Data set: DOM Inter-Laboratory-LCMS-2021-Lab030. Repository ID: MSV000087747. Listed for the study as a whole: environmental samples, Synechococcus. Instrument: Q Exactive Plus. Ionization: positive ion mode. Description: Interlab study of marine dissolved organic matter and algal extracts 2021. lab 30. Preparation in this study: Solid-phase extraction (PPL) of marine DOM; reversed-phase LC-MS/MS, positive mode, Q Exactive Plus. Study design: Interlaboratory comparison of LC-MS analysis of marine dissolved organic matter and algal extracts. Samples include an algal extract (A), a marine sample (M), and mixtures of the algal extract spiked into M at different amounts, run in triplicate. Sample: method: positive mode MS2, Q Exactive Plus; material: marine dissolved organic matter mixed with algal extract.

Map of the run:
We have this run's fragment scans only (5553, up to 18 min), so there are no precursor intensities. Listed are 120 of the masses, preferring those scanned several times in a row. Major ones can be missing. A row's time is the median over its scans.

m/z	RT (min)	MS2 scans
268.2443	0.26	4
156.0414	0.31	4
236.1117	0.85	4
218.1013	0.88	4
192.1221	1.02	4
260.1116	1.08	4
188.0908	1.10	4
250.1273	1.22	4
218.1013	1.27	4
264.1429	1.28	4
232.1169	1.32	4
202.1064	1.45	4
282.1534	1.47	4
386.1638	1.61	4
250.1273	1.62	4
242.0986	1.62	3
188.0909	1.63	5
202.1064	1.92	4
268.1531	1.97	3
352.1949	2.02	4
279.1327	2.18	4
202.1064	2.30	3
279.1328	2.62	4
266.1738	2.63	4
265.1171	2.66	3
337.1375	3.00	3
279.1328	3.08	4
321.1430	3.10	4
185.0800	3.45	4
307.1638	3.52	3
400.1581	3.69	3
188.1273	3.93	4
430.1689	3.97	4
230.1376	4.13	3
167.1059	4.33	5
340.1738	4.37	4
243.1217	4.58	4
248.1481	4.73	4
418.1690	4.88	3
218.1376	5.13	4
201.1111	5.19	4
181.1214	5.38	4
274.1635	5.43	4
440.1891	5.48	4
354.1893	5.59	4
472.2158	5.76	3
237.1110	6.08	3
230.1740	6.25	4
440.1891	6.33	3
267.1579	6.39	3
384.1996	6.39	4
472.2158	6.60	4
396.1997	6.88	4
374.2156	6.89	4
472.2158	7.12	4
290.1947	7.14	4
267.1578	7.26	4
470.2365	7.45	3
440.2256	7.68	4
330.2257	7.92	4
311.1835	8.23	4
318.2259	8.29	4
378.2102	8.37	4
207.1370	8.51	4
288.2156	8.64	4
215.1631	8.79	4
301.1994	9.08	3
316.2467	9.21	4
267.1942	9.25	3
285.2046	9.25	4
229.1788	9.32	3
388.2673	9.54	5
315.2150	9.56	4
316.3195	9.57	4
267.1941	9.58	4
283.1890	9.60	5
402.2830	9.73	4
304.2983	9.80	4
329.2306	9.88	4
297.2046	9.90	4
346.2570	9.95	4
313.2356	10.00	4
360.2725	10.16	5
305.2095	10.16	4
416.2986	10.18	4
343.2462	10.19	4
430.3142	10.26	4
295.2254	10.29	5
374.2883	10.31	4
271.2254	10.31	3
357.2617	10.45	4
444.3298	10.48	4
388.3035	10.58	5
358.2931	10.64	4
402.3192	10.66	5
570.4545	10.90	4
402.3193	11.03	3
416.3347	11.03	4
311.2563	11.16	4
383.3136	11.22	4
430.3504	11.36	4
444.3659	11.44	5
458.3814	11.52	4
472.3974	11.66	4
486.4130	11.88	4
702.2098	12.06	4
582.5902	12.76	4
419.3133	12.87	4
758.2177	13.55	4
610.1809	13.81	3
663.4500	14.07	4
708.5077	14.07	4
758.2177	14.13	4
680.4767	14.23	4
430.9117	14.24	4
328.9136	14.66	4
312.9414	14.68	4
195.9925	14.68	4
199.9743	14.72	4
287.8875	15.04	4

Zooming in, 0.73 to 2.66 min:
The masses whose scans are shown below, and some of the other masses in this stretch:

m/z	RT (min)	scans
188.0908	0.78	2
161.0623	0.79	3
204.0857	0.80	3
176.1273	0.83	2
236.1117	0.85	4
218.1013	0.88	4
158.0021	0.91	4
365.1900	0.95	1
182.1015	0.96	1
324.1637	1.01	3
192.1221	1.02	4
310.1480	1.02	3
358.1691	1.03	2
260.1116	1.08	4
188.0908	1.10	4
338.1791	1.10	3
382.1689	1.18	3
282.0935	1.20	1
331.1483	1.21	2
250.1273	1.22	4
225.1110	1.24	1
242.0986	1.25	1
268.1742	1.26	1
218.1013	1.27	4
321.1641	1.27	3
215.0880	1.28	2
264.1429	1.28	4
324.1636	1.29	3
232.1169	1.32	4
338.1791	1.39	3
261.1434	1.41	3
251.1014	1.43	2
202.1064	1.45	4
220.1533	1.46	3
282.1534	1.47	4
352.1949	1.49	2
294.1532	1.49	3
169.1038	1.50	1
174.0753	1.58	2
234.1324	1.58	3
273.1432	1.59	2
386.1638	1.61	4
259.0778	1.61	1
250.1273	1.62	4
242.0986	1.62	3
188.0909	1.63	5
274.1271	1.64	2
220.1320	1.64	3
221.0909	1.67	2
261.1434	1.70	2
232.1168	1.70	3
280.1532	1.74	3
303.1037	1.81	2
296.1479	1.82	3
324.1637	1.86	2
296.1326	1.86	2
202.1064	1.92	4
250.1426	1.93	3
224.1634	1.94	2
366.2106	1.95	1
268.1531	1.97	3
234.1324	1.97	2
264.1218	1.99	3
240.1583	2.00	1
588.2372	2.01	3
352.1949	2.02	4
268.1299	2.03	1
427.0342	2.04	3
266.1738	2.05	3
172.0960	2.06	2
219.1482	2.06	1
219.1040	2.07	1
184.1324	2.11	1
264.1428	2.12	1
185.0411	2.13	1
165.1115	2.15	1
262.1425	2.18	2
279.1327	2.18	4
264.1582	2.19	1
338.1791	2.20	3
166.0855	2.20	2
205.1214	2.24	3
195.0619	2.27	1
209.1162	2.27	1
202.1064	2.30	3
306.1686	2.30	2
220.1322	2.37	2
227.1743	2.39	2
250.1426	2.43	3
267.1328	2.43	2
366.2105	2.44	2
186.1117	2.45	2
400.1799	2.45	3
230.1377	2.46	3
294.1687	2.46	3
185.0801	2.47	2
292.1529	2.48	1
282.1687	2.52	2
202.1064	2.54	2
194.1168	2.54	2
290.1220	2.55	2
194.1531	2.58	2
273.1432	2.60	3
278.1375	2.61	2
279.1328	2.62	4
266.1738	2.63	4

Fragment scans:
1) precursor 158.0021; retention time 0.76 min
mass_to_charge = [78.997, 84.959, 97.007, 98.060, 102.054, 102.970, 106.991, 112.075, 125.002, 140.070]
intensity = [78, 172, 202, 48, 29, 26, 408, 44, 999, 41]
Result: Probably not a sample metabolite as such: calcium adduct ion, CaC6H4N3+.

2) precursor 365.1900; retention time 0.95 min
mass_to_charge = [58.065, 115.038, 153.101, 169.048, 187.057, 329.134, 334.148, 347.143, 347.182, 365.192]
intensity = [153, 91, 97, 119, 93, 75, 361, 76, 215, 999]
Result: Likely formula C15H28N2O8 ([M+H]+, ion C15H29N2O8+).
Peak formulas, by exact mass:
- m/z 58.065 C3H8N+
- m/z 115.038 C5H7O3+
- m/z 153.101 C8H13N2O+
- m/z 169.048 C8H9O4+
- m/z 334.148 C14H24NO8+
- m/z 365.192 precursor

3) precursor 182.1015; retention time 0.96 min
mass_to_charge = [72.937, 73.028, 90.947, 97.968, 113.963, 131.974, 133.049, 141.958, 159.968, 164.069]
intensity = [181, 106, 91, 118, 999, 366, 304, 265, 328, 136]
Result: Ion formula probably C6H16NO5+. This ion alone may not settle the call. Much of the strong signal is not assigned to this ion.

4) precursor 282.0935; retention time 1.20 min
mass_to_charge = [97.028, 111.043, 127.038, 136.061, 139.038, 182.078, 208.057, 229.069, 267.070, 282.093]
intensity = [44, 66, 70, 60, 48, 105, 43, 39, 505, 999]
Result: Likely formula C11H17NO6 ([M+Na]+, ion C11H17NNaO6+). This ion alone may not settle the call.
Peak formulas, by exact mass:
- m/z 97.028 C5H5O2+
- m/z 111.043 C6H7O2+
- m/z 127.038 C6H7O3+
- m/z 139.038 C7H7O3+
- m/z 182.078 C7H13NNaO3+
- m/z 208.057 C8H11NNaO4+
- m/z 229.069 C10H13O6+
- m/z 267.070 C10H14NNaO6+•
- m/z 282.093 precursor

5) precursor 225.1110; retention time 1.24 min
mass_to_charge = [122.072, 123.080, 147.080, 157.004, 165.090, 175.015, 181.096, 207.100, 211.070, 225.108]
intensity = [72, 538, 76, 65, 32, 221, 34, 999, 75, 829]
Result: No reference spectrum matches. Tentative formulas, best first: C12H17O4+ 0.95. If right, neutral C12H16O4, [M+H]+. Under C12H17O4+: fragments: 207.100 C12H15O3+, 147.080 C10H11O+, 123.080 C8H11O+. Neutral losses: H2O to 207.100.

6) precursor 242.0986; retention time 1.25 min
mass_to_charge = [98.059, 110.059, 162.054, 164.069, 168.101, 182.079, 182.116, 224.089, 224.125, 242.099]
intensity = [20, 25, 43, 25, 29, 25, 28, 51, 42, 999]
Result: Ion formula probably C9H17NNaO5+.
Peak formulas, by exact mass:
- m/z 98.059 C5H8NO+
- m/z 110.059 C6H8NO+
- m/z 164.069 C9H10NO2+
- m/z 168.101 C9H14NO2+
- m/z 182.079 C9H12NO3+
- m/z 242.099 precursor

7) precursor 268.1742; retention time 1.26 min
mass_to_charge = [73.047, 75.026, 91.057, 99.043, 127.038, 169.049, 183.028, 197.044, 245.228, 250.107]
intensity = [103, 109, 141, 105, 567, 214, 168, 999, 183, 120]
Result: Ion formula probably C11H26NO6+. This spectrum alone may not be enough to confirm it.

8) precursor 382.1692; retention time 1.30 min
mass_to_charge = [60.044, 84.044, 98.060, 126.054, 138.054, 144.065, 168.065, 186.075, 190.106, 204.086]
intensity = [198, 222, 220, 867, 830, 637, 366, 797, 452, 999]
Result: [M+H]+ of C15H27NO10; a weak lead is alpha-Fucp-(1->3)-GlcpNAcOMe, COC1OC(CO)C(O)C(OC2OC(C)C(O)C(O)C2O)C1NC(C)=O or something close to it.
Peak formulas, by exact mass:
- m/z 60.044 C2H6NO+
- m/z 84.044 C4H6NO+
- m/z 98.060 C5H8NO+
- m/z 126.054 C6H8NO2+
- m/z 138.054 C7H8NO2+
- m/z 144.065 C6H10NO3+
- m/z 168.065 C8H10NO3+
- m/z 186.075 C8H12NO4+
- m/z 190.106 C8H16NO4+
- m/z 204.086 C8H14NO5+

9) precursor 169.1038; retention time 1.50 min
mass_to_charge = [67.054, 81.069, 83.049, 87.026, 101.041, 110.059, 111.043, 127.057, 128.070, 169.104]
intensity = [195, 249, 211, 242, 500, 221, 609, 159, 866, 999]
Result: Ion formula probably C10H17S+. This spectrum alone may not be enough to confirm it.

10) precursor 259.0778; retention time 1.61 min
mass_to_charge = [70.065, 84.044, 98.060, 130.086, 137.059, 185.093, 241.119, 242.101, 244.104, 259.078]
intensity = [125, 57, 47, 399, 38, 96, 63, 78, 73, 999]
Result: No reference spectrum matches. No formula scored well. By mass alone: 98.060 C5H8NO+, 84.044 C4H6NO+.

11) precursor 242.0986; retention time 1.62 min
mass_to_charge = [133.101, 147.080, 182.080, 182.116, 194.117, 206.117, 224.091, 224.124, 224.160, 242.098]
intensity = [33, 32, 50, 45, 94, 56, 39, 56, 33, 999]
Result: Ion formula C9H17NNaO5+; adduct and structure open. This ion alone may not settle the call.

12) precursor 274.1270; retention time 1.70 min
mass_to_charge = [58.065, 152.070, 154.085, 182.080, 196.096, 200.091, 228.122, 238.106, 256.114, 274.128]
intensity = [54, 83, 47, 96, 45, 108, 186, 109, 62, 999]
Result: Likely formula C12H19NO6 ([M+H]+, ion C12H20NO6+).
Peak formulas, by exact mass:
- m/z 58.065 C3H8N+
- m/z 152.070 C8H10NO2+
- m/z 154.085 C8H12NO2+
- m/z 182.080 C9H12NO3+
- m/z 196.096 C10H14NO3+
- m/z 200.091 C9H14NO4+
- m/z 228.122 C11H18NO4+
- m/z 238.106 C12H16NO4+
- m/z 274.128 precursor

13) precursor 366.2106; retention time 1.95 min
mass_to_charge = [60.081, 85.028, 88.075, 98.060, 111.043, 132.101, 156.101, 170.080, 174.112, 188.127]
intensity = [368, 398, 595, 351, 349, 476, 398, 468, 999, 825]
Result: Likely formula C16H31NO8 ([M+H]+, ion C16H32NO8+).
Peak formulas, by exact mass:
- m/z 60.081 C3H10N+
- m/z 85.028 C4H5O2+
- m/z 88.075 C4H10NO+
- m/z 98.060 C5H8NO+
- m/z 111.043 C6H7O2+
- m/z 132.101 C6H14NO2+
- m/z 156.101 C8H14NO2+
- m/z 170.080 C8H12NO3+
- m/z 174.112 C8H16NO3+
- m/z 188.127 C9H18NO3+

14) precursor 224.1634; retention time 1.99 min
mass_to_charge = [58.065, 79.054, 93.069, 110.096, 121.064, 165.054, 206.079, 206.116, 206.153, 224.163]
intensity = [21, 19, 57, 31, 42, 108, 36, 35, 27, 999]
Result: Ion formula probably C13H22NO2+. This spectrum alone may not be enough to confirm it.

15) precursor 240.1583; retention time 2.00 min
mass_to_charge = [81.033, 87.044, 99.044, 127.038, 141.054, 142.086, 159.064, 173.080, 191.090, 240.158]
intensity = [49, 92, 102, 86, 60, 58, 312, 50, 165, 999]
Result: Ion formula C13H22NO3+; adduct and structure open.

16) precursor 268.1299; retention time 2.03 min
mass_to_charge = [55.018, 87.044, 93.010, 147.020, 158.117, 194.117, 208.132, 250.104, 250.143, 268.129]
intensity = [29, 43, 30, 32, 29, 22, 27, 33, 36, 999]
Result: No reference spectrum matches. No formula scored well. By mass alone: 158.117 C8H16NO2+, 87.044 C4H7O2+, 55.018 C3H3O+.

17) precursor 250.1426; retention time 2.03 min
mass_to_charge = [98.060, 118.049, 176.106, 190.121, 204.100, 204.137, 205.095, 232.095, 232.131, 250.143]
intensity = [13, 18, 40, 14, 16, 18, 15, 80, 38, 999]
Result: Ion formula C14H20NO3+; adduct and structure open.
Peak formulas, by exact mass:
- m/z 98.060 C5H8NO+
- m/z 118.049 C4H8NO3+
- m/z 176.106 C11H14NO+
- m/z 204.100 C12H14NO2+
- m/z 204.137 C13H18NO+
- m/z 232.131 C14H18NO2+
- m/z 250.143 precursor

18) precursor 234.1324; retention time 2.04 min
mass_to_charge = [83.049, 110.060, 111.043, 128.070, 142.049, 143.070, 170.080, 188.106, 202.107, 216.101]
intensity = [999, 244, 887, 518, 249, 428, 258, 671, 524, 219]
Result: Ion formula probably C10H20NO5+.
Peak formulas, by exact mass:
- m/z 83.049 C5H7O+
- m/z 110.060 C6H8NO+
- m/z 111.043 C6H7O2+
- m/z 128.070 C6H10NO2+
- m/z 143.070 C7H11O3+
- m/z 170.080 C8H12NO3+
- m/z 202.107 C9H16NO4+

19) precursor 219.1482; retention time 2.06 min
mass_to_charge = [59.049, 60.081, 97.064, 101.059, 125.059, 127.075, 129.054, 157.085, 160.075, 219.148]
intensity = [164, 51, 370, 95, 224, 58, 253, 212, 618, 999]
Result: Likely formula C13H18N2O ([M+H]+, ion C13H19N2O+).
Peak formulas, by exact mass:
- m/z 59.049 C3H7O+
- m/z 60.081 C3H10N+
- m/z 97.064 C6H9O+
- m/z 160.075 C10H10NO+
- m/z 219.148 precursor

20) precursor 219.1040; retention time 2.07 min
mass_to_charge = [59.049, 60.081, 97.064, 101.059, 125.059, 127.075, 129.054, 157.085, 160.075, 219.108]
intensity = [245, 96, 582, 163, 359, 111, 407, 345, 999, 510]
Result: Ion formula probably C10H19O3S+. This spectrum alone may not be enough to confirm it.
Peak formulas, by exact mass:
- m/z 59.049 C3H7O+
- m/z 97.064 C6H9O+
- m/z 101.059 C5H9O2+
- m/z 125.059 C7H9O2+
- m/z 127.075 C7H11O2+
- m/z 129.054 C6H9O3+
- m/z 157.085 C8H13O3+

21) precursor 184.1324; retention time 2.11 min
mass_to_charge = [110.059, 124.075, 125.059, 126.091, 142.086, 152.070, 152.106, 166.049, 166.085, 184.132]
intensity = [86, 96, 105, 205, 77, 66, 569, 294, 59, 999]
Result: Likely formula C10H17NO2 ([M+H]+, ion C10H18NO2+).
Peak formulas, by exact mass:
- m/z 110.059 C6H8NO+
- m/z 124.075 C7H10NO+
- m/z 125.059 C7H9O2+
- m/z 126.091 C7H12NO+
- m/z 142.086 C7H12NO2+
- m/z 152.106 C9H14NO+
- m/z 184.132 precursor

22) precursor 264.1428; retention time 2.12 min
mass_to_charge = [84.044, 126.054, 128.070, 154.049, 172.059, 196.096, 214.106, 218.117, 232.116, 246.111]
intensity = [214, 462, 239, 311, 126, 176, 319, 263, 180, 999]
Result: Ion formula probably C11H22NO6+.

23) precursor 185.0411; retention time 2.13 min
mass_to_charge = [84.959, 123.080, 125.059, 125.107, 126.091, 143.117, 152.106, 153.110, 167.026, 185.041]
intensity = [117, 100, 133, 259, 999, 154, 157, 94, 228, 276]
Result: Ion formula probably C6H10NaO5+. Much of the strong signal is not assigned to this ion.

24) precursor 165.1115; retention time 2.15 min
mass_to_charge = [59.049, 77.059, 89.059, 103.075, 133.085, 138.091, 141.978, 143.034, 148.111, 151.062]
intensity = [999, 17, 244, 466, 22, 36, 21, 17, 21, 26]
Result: [M+H]+ of C7H16O4, probably Triethylene glycol monomethyl ether, COCCOCCOCCO. Class: Organooxygen compounds.
Chance of each structure for C7H16O4 [M+H]+:
- Triethylene glycol monomethyl ether, COCCOCCOCCO 0.74
- none of these 0.26
Peak formulas, by exact mass:
- m/z 59.049 C3H7O+
- m/z 89.059 C4H9O2+
- m/z 103.075 C5H11O2+ (piece *CCOCCOC)

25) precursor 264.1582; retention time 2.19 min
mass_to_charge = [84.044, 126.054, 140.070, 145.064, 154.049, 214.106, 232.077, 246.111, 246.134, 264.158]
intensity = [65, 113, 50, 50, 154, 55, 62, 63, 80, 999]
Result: Ion formula probably C15H22NO3+.
Peak formulas, by exact mass:
- m/z 84.044 C4H6NO+
- m/z 126.054 C6H8NO2+
- m/z 140.070 C7H10NO2+
- m/z 145.064 C10H9O+
- m/z 154.049 C7H8NO3+
- m/z 264.158 precursor

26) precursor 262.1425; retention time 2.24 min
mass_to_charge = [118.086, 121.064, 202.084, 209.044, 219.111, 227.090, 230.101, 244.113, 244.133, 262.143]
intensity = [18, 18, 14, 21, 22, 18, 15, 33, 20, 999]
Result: Ion formula probably C15H20NO3+.
Peak formulas, by exact mass:
- m/z 118.086 C5H12NO2+
- m/z 121.064 C8H9O+
- m/z 262.143 precursor

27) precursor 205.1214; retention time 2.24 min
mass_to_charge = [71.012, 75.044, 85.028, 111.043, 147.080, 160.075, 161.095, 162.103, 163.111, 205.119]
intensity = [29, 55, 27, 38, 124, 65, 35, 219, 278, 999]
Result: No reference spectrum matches. Tentative formulas, best first: C13H17O2+ 0.85. Under C13H17O2+: fragments: 163.111 C11H15O+, 161.095 C11H13O+, 147.080 C10H11O+, 111.043 C6H7O2+, 85.028 C4H5O2+, 75.044 C3H7O2+, 71.012 C3H3O2+. Neutral losses: C2H2O to 163.111.

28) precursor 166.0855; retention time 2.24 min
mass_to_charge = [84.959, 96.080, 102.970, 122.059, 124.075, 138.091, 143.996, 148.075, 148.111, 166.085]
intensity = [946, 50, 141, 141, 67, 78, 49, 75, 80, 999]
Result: Ion formula C9H12NO2+; adduct and structure open.

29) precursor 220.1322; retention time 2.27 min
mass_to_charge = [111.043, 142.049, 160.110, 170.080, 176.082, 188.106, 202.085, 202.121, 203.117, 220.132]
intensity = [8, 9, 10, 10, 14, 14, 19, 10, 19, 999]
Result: Likely formula C13H17NO2 ([M+H]+, ion C13H18NO2+). This scan alone may not settle the call.
Peak formulas, by exact mass:
- m/z 111.043 C6H7O2+
- m/z 160.110 C11H14N+
- m/z 176.082 C11H12O2+•
- m/z 188.106 C12H14NO+
- m/z 202.121 C13H16NO+
- m/z 220.132 precursor

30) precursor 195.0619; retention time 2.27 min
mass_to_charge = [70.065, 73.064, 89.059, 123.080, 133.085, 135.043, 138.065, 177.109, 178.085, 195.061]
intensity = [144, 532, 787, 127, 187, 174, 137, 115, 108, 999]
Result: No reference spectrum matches. No formula scored well. By mass alone: 138.065 C6H8N3O+, 123.080 C8H11O+, 89.059 C4H9O2+, 73.064 C4H9O+.

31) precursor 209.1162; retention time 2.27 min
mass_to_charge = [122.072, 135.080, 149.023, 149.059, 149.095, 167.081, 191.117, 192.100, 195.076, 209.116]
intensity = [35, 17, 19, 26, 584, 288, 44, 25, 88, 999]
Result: Likely formula C12H16O3 ([M+H]+, ion C12H17O3+).
Peak formulas, by exact mass:
- m/z 149.059 C9H9O2+
- m/z 149.095 C10H13O+
- m/z 209.116 precursor

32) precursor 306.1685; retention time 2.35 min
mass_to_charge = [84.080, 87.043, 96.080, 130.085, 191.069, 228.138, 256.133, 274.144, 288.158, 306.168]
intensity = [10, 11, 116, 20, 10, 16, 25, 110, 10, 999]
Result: Likely formula C17H23NO4 ([M+H]+, ion C17H24NO4+).
Chance of each structure for C17H23NO4 [M+H]+:
- COC1CC=C2CCN3CCCC4(O)COC(=O)C=C4C23C1 0.19
- none of these 0.81
Peak formulas, by exact mass:
- m/z 84.080 C5H10N+
- m/z 87.043 C4H7O2+
- m/z 96.080 C6H10N+
- m/z 130.085 C6H12NO2+
- m/z 191.069 C11H11O3+
- m/z 228.138 C15H18NO+
- m/z 256.133 C16H18NO2+
- m/z 288.158 C17H22NO3+
- m/z 306.168 precursor

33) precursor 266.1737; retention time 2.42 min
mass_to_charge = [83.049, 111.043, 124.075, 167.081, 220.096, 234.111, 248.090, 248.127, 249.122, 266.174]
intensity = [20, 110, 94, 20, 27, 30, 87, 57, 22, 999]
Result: Ion formula probably C15H24NO3+.

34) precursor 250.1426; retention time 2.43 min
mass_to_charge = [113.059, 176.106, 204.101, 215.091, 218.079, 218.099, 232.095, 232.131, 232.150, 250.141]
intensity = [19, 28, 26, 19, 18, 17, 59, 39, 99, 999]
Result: Ion formula C14H20NO3+; adduct and structure open.

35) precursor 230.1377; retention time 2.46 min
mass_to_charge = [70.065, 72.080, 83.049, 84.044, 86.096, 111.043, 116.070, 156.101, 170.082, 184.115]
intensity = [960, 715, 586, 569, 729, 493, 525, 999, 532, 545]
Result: Likely formula C11H19NO4 ([M+H]+, ion C11H20NO4+).
Peak formulas, by exact mass:
- m/z 70.065 C4H8N+
- m/z 72.080 C4H10N+
- m/z 83.049 C5H7O+
- m/z 84.044 C4H6NO+
- m/z 86.096 C5H12N+
- m/z 111.043 C6H7O2+
- m/z 116.070 C5H10NO2+
- m/z 156.101 C8H14NO2+

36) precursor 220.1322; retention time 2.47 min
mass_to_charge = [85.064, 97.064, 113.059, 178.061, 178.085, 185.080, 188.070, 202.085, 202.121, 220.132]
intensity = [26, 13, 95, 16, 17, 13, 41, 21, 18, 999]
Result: Likely formula C13H17NO2 ([M+H]+, ion C13H18NO2+).
Peak formulas, by exact mass:
- m/z 85.064 C5H9O+
- m/z 97.064 C6H9O+
- m/z 113.059 C6H9O2+
- m/z 178.085 C10H12NO2+
- m/z 202.121 C13H16NO+
- m/z 220.132 precursor

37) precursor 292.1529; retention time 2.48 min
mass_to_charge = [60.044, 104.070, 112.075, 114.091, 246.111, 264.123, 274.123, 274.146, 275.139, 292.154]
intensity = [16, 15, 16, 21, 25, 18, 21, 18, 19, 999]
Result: Likely formula C16H21NO4 ([M+H]+, ion C16H22NO4+).
Peak formulas, by exact mass:
- m/z 60.044 C2H6NO+
- m/z 104.070 C4H10NO2+
- m/z 112.075 C6H10NO+
- m/z 114.091 C6H12NO+
- m/z 246.111 C14H16NO3+
- m/z 264.123 C14H18NO4+
- m/z 292.154 precursor

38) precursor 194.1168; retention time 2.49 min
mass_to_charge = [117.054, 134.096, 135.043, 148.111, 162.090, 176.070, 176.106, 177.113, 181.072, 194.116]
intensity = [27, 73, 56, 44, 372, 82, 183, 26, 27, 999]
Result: Likely formula C11H15NO2 ([M+H]+, ion C11H16NO2+).
Peak formulas, by exact mass:
- m/z 134.096 C9H12N+
- m/z 135.043 C8H7O2+
- m/z 148.111 C10H14N+
- m/z 162.090 C10H12NO+
- m/z 176.106 C11H14NO+
- m/z 194.116 precursor

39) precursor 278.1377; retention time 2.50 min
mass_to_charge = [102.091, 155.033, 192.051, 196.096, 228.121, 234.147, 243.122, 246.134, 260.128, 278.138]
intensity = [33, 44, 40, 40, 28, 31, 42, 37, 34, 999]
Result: Ion formula probably C15H20NO4+. This scan alone may not settle the call.
Peak formulas, by exact mass:
- m/z 102.091 C5H12NO+
- m/z 155.033 C7H7O4+
- m/z 196.096 C10H14NO3+
- m/z 228.121 C11H18NO4+
- m/z 234.147 C14H20NO2+
- m/z 278.138 precursor

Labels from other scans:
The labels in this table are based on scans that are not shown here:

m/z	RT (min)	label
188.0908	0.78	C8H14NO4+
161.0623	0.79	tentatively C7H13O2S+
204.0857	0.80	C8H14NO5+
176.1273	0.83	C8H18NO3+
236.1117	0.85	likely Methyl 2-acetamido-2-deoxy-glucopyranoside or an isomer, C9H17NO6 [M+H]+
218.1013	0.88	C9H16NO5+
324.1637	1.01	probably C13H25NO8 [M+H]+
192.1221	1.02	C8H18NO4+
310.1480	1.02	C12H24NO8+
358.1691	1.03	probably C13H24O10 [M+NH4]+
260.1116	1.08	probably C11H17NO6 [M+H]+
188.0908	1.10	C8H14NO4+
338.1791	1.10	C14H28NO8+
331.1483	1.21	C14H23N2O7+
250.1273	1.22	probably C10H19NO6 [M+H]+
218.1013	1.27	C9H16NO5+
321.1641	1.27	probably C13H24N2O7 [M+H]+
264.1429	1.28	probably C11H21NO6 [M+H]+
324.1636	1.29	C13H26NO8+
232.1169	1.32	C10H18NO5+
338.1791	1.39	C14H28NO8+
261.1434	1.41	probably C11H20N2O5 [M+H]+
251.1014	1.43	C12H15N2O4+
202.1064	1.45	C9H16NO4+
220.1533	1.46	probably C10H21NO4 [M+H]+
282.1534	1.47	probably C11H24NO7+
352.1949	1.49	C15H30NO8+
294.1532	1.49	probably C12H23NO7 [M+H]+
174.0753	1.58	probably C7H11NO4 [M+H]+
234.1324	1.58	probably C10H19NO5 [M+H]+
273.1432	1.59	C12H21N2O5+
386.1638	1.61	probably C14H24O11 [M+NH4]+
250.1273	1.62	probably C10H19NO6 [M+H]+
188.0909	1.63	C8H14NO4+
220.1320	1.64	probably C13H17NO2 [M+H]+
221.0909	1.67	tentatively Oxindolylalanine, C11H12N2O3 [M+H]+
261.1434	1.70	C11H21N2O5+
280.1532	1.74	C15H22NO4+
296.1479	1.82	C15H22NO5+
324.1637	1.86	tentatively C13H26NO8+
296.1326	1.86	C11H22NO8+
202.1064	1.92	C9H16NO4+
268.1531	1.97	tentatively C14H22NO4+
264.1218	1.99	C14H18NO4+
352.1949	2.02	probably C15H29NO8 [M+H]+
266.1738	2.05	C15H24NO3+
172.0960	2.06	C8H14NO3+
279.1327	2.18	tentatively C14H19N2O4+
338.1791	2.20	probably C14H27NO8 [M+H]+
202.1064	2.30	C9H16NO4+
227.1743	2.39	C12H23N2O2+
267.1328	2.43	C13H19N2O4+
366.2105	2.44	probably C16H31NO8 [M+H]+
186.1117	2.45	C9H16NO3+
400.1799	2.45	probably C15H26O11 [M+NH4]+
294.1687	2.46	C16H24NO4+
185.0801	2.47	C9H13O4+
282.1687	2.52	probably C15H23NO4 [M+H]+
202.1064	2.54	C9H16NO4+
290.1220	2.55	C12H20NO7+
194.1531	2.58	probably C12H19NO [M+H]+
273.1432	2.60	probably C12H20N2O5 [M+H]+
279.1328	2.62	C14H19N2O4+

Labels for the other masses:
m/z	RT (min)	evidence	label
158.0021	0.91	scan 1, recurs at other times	probably a calcium adduct ion (perhaps background, or a peak's tail)
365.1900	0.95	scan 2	probably C15H28N2O8 [M+H]+
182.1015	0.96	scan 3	tentatively C6H16NO5+ (the spectrum may be mixed)
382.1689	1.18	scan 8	tentatively alpha-Fucp-(1->3)-GlcpNAcOMe or an isomer, C15H27NO10 [M+H]+
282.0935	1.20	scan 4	probably C11H17NO6 [M+Na]+
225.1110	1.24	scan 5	unknown
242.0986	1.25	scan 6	tentatively C9H17NNaO5+
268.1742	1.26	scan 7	tentatively C11H26NO6+
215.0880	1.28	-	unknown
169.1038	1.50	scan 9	tentatively C10H17S+
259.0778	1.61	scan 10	unknown
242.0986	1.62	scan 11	probably C9H17NNaO5+
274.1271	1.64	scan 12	probably C12H19NO6 [M+H]+
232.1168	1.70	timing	probably [M+H-H2O]+ of the molecule that gives 250.1273 (C10H19NO6)
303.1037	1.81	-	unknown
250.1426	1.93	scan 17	C14H20NO3+
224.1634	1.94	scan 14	tentatively C13H22NO2+
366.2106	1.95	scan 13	probably C16H31NO8 [M+H]+
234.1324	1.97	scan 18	tentatively C10H20NO5+
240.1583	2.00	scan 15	probably C13H22NO3+
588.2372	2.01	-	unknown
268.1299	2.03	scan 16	unknown
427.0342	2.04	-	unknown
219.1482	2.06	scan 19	probably C13H18N2O [M+H]+
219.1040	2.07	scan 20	tentatively C10H19O3S+
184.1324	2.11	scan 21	probably C10H17NO2 [M+H]+
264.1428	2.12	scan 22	tentatively C11H22NO6+
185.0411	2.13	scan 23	tentatively C6H10NaO5+ (the spectrum may be mixed)
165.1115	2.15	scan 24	likely Triethylene glycol monomethyl ether, C7H16O4 [M+H]+, usually a lab contaminant
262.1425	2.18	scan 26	tentatively C15H20NO3+
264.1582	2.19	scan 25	tentatively C15H22NO3+
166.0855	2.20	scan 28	probably C9H12NO2+
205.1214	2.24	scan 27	unknown
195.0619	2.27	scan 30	unknown
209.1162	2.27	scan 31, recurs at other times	probably C12H16O3 [M+H]+ (perhaps background, or a peak's tail)
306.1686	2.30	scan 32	probably C17H23NO4 [M+H]+
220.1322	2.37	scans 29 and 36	probably C13H17NO2 [M+H]+
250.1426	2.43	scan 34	probably C14H20NO3+
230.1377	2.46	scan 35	probably C11H19NO4 [M+H]+
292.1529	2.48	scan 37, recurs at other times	probably C16H21NO4 [M+H]+ (perhaps background, or a peak's tail)
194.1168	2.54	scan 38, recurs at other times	probably C11H15NO2 [M+H]+ (perhaps background, or a peak's tail)
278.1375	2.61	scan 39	tentatively C15H20NO4+
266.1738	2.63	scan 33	tentatively C15H24NO3+

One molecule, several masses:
- At 1.62 min, 2 masses probably come from one molecule, C10H19NO6: 250.1273 [M+H]+ and 232.1168 [M+H-H2O]+.